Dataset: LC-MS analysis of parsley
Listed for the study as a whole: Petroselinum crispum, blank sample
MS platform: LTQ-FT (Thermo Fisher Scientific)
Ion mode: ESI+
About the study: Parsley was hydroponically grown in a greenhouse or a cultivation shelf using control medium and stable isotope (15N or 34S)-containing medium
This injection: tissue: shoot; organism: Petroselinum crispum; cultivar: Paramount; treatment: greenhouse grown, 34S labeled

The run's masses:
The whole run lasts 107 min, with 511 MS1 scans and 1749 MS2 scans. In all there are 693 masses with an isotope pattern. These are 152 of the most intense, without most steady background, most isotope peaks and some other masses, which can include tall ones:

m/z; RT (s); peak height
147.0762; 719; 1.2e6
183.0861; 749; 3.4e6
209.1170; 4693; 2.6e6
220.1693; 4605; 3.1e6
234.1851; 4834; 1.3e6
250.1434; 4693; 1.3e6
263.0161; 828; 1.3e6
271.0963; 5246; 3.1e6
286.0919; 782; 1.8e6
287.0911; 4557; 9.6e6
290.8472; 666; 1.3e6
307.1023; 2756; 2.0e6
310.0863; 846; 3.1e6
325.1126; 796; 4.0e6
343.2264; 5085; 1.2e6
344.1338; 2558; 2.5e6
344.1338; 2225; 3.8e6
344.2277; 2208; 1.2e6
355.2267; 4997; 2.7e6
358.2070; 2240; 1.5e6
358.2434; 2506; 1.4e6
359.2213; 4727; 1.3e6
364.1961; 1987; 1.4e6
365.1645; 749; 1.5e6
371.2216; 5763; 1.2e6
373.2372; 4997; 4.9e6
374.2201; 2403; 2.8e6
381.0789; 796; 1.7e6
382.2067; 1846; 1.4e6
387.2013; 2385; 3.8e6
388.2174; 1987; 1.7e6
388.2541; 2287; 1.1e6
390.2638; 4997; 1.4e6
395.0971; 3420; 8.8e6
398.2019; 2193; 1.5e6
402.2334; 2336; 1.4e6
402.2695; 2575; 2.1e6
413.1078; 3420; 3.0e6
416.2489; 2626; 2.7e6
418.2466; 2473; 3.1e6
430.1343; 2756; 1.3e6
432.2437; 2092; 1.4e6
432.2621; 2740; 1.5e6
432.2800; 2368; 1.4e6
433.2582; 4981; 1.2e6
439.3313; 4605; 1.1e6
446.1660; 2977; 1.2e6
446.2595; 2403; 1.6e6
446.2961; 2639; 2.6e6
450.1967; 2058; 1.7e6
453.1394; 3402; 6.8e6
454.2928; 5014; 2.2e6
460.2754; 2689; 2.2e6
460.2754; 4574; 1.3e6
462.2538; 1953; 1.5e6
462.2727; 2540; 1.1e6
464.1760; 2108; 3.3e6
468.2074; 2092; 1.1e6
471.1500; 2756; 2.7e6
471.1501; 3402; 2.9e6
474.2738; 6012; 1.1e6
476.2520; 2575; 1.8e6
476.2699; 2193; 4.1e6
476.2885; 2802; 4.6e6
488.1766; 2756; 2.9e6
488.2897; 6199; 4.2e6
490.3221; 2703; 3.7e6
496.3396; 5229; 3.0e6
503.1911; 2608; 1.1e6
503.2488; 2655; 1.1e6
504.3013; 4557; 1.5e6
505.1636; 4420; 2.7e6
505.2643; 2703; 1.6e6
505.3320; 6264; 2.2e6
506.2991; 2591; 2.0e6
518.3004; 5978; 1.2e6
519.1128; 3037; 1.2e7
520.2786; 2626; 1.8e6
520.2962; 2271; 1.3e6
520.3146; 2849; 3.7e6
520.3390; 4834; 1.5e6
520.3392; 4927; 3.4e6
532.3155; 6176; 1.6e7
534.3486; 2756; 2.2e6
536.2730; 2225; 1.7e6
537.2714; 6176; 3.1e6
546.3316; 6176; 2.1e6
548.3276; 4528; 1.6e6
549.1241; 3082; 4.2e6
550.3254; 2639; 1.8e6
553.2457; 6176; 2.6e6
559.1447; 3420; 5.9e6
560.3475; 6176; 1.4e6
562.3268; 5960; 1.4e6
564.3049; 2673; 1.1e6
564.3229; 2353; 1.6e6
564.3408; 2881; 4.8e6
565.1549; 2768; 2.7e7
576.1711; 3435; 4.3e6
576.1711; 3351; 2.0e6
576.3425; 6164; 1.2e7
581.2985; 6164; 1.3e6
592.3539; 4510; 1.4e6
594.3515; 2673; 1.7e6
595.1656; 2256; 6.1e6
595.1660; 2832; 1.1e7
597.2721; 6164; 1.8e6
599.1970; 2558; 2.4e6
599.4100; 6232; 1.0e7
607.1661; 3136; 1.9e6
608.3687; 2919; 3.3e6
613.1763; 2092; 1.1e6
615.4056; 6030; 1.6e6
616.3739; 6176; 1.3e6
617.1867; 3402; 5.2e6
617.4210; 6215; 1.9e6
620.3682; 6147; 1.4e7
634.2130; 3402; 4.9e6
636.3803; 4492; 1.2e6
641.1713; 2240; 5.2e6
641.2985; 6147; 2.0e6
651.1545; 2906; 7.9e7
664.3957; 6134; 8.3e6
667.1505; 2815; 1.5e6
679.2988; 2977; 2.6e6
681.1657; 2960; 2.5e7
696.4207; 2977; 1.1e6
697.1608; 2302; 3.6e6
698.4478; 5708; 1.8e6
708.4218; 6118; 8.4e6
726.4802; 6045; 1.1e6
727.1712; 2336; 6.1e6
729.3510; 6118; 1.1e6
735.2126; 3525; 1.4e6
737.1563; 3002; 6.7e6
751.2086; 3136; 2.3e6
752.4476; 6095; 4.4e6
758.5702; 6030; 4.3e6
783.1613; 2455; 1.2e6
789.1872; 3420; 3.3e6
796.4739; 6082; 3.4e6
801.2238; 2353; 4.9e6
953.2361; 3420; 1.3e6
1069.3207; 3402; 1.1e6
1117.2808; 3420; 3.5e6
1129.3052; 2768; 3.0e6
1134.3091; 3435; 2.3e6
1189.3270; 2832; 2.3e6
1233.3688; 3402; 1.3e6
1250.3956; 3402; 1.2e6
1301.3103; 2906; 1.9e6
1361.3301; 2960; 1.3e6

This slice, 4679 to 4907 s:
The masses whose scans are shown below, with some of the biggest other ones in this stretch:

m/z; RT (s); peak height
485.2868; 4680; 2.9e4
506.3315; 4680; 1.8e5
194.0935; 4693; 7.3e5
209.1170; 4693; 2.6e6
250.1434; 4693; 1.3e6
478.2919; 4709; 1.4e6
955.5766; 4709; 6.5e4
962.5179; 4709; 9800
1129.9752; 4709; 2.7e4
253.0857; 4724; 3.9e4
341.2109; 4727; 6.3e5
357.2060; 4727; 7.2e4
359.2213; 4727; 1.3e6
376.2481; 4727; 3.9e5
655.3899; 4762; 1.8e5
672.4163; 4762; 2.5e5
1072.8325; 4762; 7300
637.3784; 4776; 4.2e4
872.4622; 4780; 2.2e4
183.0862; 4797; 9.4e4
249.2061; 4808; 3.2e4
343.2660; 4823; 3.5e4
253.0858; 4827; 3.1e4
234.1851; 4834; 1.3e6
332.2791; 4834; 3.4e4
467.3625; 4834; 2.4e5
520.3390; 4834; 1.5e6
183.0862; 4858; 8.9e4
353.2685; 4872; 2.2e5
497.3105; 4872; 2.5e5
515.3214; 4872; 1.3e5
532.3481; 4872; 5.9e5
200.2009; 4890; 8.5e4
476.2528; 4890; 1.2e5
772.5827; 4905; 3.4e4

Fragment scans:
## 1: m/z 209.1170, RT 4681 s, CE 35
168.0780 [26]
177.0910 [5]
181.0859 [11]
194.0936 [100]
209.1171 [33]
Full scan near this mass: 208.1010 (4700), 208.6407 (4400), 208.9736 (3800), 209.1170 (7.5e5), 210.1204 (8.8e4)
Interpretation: Ion formula C12H17O3+; adduct and structure open. Estimated probability 1.00. Likely class: Phenol ethers.
Peak assignments:
168.0780 C9H12O3+•
177.0910 C11H13O2+ loss of CH4O
181.0859 C10H13O3+ loss of C2H4
194.0936 C11H14O3+•
209.1171 C12H17O3+ (precursor)

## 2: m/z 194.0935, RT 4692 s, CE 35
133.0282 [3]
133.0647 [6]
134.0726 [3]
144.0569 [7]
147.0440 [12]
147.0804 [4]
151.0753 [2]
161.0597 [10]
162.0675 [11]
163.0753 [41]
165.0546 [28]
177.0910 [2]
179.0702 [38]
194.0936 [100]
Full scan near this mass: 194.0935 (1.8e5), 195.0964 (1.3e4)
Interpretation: Elutes with scan 1, whose fragments include this mass, so it may be a piece broken off in the ion source. Without that clue: Reads as calcium adduct ion (CaC5H18N2O3+). Estimated probability 0.60.

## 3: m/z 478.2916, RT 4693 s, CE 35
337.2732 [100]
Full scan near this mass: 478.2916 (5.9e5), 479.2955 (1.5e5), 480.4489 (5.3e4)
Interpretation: Ion formula C23H45NO7P+; adduct and structure open. Estimated probability 0.91. Likely class: Glycerophospholipids.
Peak assignments:
337.2732 C21H37O3+

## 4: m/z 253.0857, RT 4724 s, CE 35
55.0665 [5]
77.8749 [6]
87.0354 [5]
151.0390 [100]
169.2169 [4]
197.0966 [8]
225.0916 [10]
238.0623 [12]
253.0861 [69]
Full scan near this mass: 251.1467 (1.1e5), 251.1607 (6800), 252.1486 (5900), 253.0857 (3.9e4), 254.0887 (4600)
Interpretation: Formula candidates: C16H13O3+ 0.67. If C16H13O3+: fragment formulas: 225.0916 C15H13O2+, 197.0966 C14H13O+, 151.0390 C8H7O3+. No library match.

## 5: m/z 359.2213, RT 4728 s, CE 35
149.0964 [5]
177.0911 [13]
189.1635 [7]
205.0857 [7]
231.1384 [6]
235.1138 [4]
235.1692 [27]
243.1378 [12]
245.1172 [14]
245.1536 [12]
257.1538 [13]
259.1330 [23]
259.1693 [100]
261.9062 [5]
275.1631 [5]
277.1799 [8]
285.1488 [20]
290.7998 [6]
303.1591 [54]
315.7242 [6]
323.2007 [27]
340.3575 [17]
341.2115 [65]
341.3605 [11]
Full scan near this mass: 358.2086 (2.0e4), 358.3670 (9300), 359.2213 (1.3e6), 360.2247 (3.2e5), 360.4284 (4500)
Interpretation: Likely formula C22H30O4 ([M+H]+, ion C22H31O4+). Estimated probability 0.72.
Peak assignments:
149.0964 C10H13O+
177.0911 C11H13O2+
189.1635 C14H21+
205.0857 C12H13O3+
231.1384 C15H19O2+
235.1692 C15H23O2+
243.1378 C16H19O2+
245.1172 C15H17O3+
245.1536 C16H21O2+
257.1538 C17H21O2+
259.1330 C16H19O3+
259.1693 C17H23O2+
275.1631 C17H23O3+ loss of C5H8O
277.1799 C17H25O3+ loss of C5H6O
285.1488 C18H21O3+ loss of C4H10O
303.1591 C18H23O4+ loss of C4H8
323.2007 C22H27O2+ loss of 2 H2O
341.2115 C22H29O3+ loss of H2O
Chance of each structure for C22H30O4 [M+H]+:
delta(9)-Tetrahydrocannabinolic acid, CCCCCc1cc2c(c(O)c1C(=O)O)C1C=C(C)CCC1C(C)(C)O2, p=0.13
none of these, p=0.87

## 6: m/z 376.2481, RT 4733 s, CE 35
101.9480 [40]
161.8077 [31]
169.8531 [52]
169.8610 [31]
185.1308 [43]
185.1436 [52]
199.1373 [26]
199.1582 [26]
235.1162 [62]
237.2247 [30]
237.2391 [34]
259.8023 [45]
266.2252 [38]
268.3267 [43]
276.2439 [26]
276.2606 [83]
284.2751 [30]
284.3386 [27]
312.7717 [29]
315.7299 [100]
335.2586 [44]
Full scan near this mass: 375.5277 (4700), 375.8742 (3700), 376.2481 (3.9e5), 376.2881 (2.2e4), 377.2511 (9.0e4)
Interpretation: Best ion formula, uncertain: C22H34NO4+. This scan alone may not settle the call. Much of the strong signal is not assigned to this ion.

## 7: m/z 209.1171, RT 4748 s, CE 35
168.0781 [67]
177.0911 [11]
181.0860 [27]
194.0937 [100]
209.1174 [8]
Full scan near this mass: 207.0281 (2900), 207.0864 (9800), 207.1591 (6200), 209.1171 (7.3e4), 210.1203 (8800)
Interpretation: Ion formula C12H17O3+; adduct and structure open. Estimated probability 1.00. Likely class: Phenol ethers.
Peak assignments:
168.0781 C9H12O3+•
177.0911 C11H13O2+ loss of CH4O
181.0860 C10H13O3+ loss of C2H4
194.0937 C11H14O3+•
209.1174 C12H17O3+ (precursor)

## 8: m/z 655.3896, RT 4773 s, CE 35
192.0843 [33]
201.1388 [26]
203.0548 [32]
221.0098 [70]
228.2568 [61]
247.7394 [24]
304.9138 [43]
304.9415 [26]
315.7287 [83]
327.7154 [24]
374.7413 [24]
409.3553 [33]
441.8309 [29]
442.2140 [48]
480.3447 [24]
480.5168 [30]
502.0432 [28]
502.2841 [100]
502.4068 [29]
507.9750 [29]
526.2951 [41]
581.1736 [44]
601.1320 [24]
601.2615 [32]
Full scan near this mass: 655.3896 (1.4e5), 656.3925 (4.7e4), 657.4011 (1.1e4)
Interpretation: Best ion formula, uncertain: C31H59O14+. Another ion of the same compound would help confirm this. Much of the strong signal is not assigned to this ion.

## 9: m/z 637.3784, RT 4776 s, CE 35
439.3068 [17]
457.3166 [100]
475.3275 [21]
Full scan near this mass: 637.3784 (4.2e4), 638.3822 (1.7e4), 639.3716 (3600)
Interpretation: Best ion formula, uncertain: C31H57O13+. This scan alone may not settle the call. Estimated probability 0.81.
Peak assignments:
439.3068 C25H43O6+
457.3166 C25H45O7+
475.3275 C25H47O8+
Chance of each structure for C31H56O13 [M+H]+:
COC(=O)CCCCCCCC=CCCCCCCC(C)OC1OC(CO)C(O)C(O)C1OC1OC(CO)C(O)C(O)C1O, p=0.08
COC(=O)CCCCCCCC=CCCCCCCCCOC1OC(CO)C(O)C(O)C1OC1OC(CO)C(O)C(O)C1O, p=0.03
none of these, p=0.89

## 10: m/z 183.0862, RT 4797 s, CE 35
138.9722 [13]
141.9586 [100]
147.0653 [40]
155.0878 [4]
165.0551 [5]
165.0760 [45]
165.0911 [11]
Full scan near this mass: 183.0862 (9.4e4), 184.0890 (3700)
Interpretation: Ion formula C6H15O6+; adduct and structure open. Much of the strong signal is not assigned to this ion.

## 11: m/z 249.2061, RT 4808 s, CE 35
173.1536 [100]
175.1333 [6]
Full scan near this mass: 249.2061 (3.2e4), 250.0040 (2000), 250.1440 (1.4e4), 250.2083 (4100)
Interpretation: Best ion formula, uncertain: C13H29O4+. This scan alone may not settle the call. Estimated probability 0.70.
Peak assignments:
173.1536 C10H21O2+ loss of C3H8O2
175.1333 C9H19O3+ loss of C4H10O

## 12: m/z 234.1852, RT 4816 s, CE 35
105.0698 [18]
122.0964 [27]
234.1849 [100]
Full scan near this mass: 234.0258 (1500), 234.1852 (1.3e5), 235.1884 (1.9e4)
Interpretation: Ion formula C15H24NO+; adduct and structure open. Estimated probability 0.96.
Peak assignments:
105.0698 C8H9+
122.0964 C8H12N+
234.1849 C15H24NO+ (precursor)
Chance of each structure for C15H23NO [M+H]+:
N-(2-phenylethyl)heptanamide, CCCCCCC(=O)NCCc1ccccc1 (in silico), p=0.13
N-(3-ethylphenyl)heptanamide, CCCCCCC(=O)Nc1cccc(CC)c1, p=0.04
none of these, p=0.83

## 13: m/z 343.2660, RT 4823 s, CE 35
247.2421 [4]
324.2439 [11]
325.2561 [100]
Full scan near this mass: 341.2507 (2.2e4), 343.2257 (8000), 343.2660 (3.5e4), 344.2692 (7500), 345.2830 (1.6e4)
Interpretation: Precursor loses H2O to 325.2561. Formula candidates: C20H39O2S+ 0.14. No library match.

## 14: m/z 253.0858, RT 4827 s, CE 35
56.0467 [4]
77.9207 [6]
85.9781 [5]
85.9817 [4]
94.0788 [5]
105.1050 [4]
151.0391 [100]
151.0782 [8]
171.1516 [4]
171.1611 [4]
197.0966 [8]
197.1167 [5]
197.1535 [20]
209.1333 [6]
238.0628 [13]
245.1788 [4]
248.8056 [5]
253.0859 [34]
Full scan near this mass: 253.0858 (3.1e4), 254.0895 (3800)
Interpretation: Best ion formula, uncertain: C16H13O3+. Estimated probability 0.78.
Peak assignments:
151.0391 C8H7O3+
197.0966 C14H13O+ loss of C2O2
238.0628 C15H10O3+•
253.0859 C16H13O3+ (precursor)

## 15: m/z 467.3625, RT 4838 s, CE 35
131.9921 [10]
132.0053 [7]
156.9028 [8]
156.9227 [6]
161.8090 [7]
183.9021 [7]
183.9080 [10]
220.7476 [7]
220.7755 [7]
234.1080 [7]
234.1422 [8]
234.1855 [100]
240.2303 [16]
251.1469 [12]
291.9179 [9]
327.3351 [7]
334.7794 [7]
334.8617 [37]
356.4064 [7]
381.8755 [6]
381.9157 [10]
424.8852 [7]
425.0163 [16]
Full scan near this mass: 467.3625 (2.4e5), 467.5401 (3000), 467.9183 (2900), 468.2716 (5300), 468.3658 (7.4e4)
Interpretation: Best ion formula, uncertain: C30H47N2O2+. Another ion of the same compound would help confirm this.

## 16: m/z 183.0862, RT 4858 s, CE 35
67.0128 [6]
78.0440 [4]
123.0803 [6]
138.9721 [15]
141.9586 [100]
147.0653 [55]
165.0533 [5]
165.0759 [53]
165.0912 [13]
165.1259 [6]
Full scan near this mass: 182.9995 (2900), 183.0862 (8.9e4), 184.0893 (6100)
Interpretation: Ion formula C6H15O6+; adduct and structure open. Much of the strong signal is not assigned to this ion.

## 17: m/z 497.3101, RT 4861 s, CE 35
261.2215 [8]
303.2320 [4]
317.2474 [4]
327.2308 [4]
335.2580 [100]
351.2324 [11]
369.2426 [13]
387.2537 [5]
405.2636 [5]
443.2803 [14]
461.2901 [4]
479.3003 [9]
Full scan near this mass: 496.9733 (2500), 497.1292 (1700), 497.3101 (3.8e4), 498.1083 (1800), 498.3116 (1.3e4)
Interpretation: Best ion formula, uncertain: C27H45O8+. Estimated probability 0.72.
Peak assignments:
261.2215 C18H29O+
303.2320 C20H31O2+
317.2474 C21H33O2+
335.2580 C21H35O3+
351.2324 C24H31O2+
369.2426 C24H33O3+
387.2537 C24H35O4+
405.2636 C24H37O5+ loss of C3H8O3
443.2803 C27H39O5+ loss of 3 H2O
461.2901 C27H41O6+ loss of 2 H2O
479.3003 C27H43O7+ loss of H2O

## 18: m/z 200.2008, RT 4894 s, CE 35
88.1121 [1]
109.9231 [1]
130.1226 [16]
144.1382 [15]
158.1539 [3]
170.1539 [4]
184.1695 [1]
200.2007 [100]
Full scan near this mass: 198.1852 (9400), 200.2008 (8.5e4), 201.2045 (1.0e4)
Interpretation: Likely formula C12H25NO ([M+H]+, ion C12H26NO+). Estimated probability 0.96.
Peak assignments:
88.1121 C5H14N+
130.1226 C7H16NO+ loss of C5H10
144.1382 C8H18NO+ loss of C4H8
158.1539 C9H20NO+ loss of C3H6
170.1539 C10H20NO+ loss of C2H6
184.1695 C11H22NO+ loss of CH4
200.2007 C12H26NO+ (precursor)

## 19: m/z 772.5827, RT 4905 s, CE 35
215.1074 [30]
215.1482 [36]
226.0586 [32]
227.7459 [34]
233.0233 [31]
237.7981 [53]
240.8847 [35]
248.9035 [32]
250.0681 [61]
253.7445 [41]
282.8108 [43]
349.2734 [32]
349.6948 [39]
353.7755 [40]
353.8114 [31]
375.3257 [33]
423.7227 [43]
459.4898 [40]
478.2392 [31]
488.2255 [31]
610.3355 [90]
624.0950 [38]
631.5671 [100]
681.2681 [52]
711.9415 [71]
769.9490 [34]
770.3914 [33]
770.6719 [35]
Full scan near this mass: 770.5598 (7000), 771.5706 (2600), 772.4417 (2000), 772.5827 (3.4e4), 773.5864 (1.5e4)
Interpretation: Fragments are those of a phosphatidylethanolamine. Mass fits PE 38:2, C43H82NO8P, as [M+H]+.
Peak assignments:
215.1074 C14H15O2+
250.0681 C5H17NO8P+
349.2734 C22H37O3+
375.3257 C25H43O2+
631.5671 C41H75O4+

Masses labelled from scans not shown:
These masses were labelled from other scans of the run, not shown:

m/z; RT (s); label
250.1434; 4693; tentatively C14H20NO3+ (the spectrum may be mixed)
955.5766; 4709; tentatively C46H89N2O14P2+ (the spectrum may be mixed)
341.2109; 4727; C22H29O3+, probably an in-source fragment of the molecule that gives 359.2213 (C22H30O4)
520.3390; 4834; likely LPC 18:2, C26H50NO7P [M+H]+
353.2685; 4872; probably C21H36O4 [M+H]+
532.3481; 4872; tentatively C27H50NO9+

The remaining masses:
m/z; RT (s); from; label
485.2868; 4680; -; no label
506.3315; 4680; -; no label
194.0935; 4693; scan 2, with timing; probably an in-source fragment of the molecule that gives 209.1170 (C12H17O3+)
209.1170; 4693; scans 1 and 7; C12H17O3+
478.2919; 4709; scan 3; C23H45NO7P+
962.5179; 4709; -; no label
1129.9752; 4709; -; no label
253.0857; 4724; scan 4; no label
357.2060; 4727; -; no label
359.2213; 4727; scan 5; probably C22H30O4 [M+H]+
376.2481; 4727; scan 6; tentatively C22H34NO4+ (the spectrum may be mixed)
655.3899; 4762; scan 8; tentatively C31H59O14+ (the spectrum may be mixed)
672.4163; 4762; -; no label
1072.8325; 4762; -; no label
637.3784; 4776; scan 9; tentatively C31H57O13+
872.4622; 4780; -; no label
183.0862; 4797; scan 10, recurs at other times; probably C6H15O6+ (the spectrum may be mixed) (perhaps background, or a peak's tail)
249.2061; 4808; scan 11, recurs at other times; tentatively C13H29O4+ (perhaps background, or a peak's tail)
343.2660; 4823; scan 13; no label
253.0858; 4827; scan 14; tentatively C16H13O3+
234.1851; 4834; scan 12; C15H24NO+
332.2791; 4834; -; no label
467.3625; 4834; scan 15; tentatively C30H47N2O2+
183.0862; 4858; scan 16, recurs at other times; probably C6H15O6+ (the spectrum may be mixed) (perhaps background, or a peak's tail)
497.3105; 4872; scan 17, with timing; probably [M+H-H2O]+ of the molecule that gives 532.3481 (tentatively C27H46O9)
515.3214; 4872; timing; probably [M+H]+ of the molecule that gives 532.3481 (tentatively C27H46O9)
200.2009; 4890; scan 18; probably C12H25NO [M+H]+
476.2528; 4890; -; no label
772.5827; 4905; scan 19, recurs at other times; PE 38:2, C43H82NO8P [M+H]+ (perhaps background, or a peak's tail)

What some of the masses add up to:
- At 4727 s, 2 masses probably come from one molecule, C22H30O4: 359.2213 [M+H]+ and 341.2109 fragment.
- At 4872 s, 3 masses probably come from one molecule, C27H46O9: 532.3481 [M+NH4]+, 515.3214 [M+H]+ and 497.3105 [M+H-H2O]+.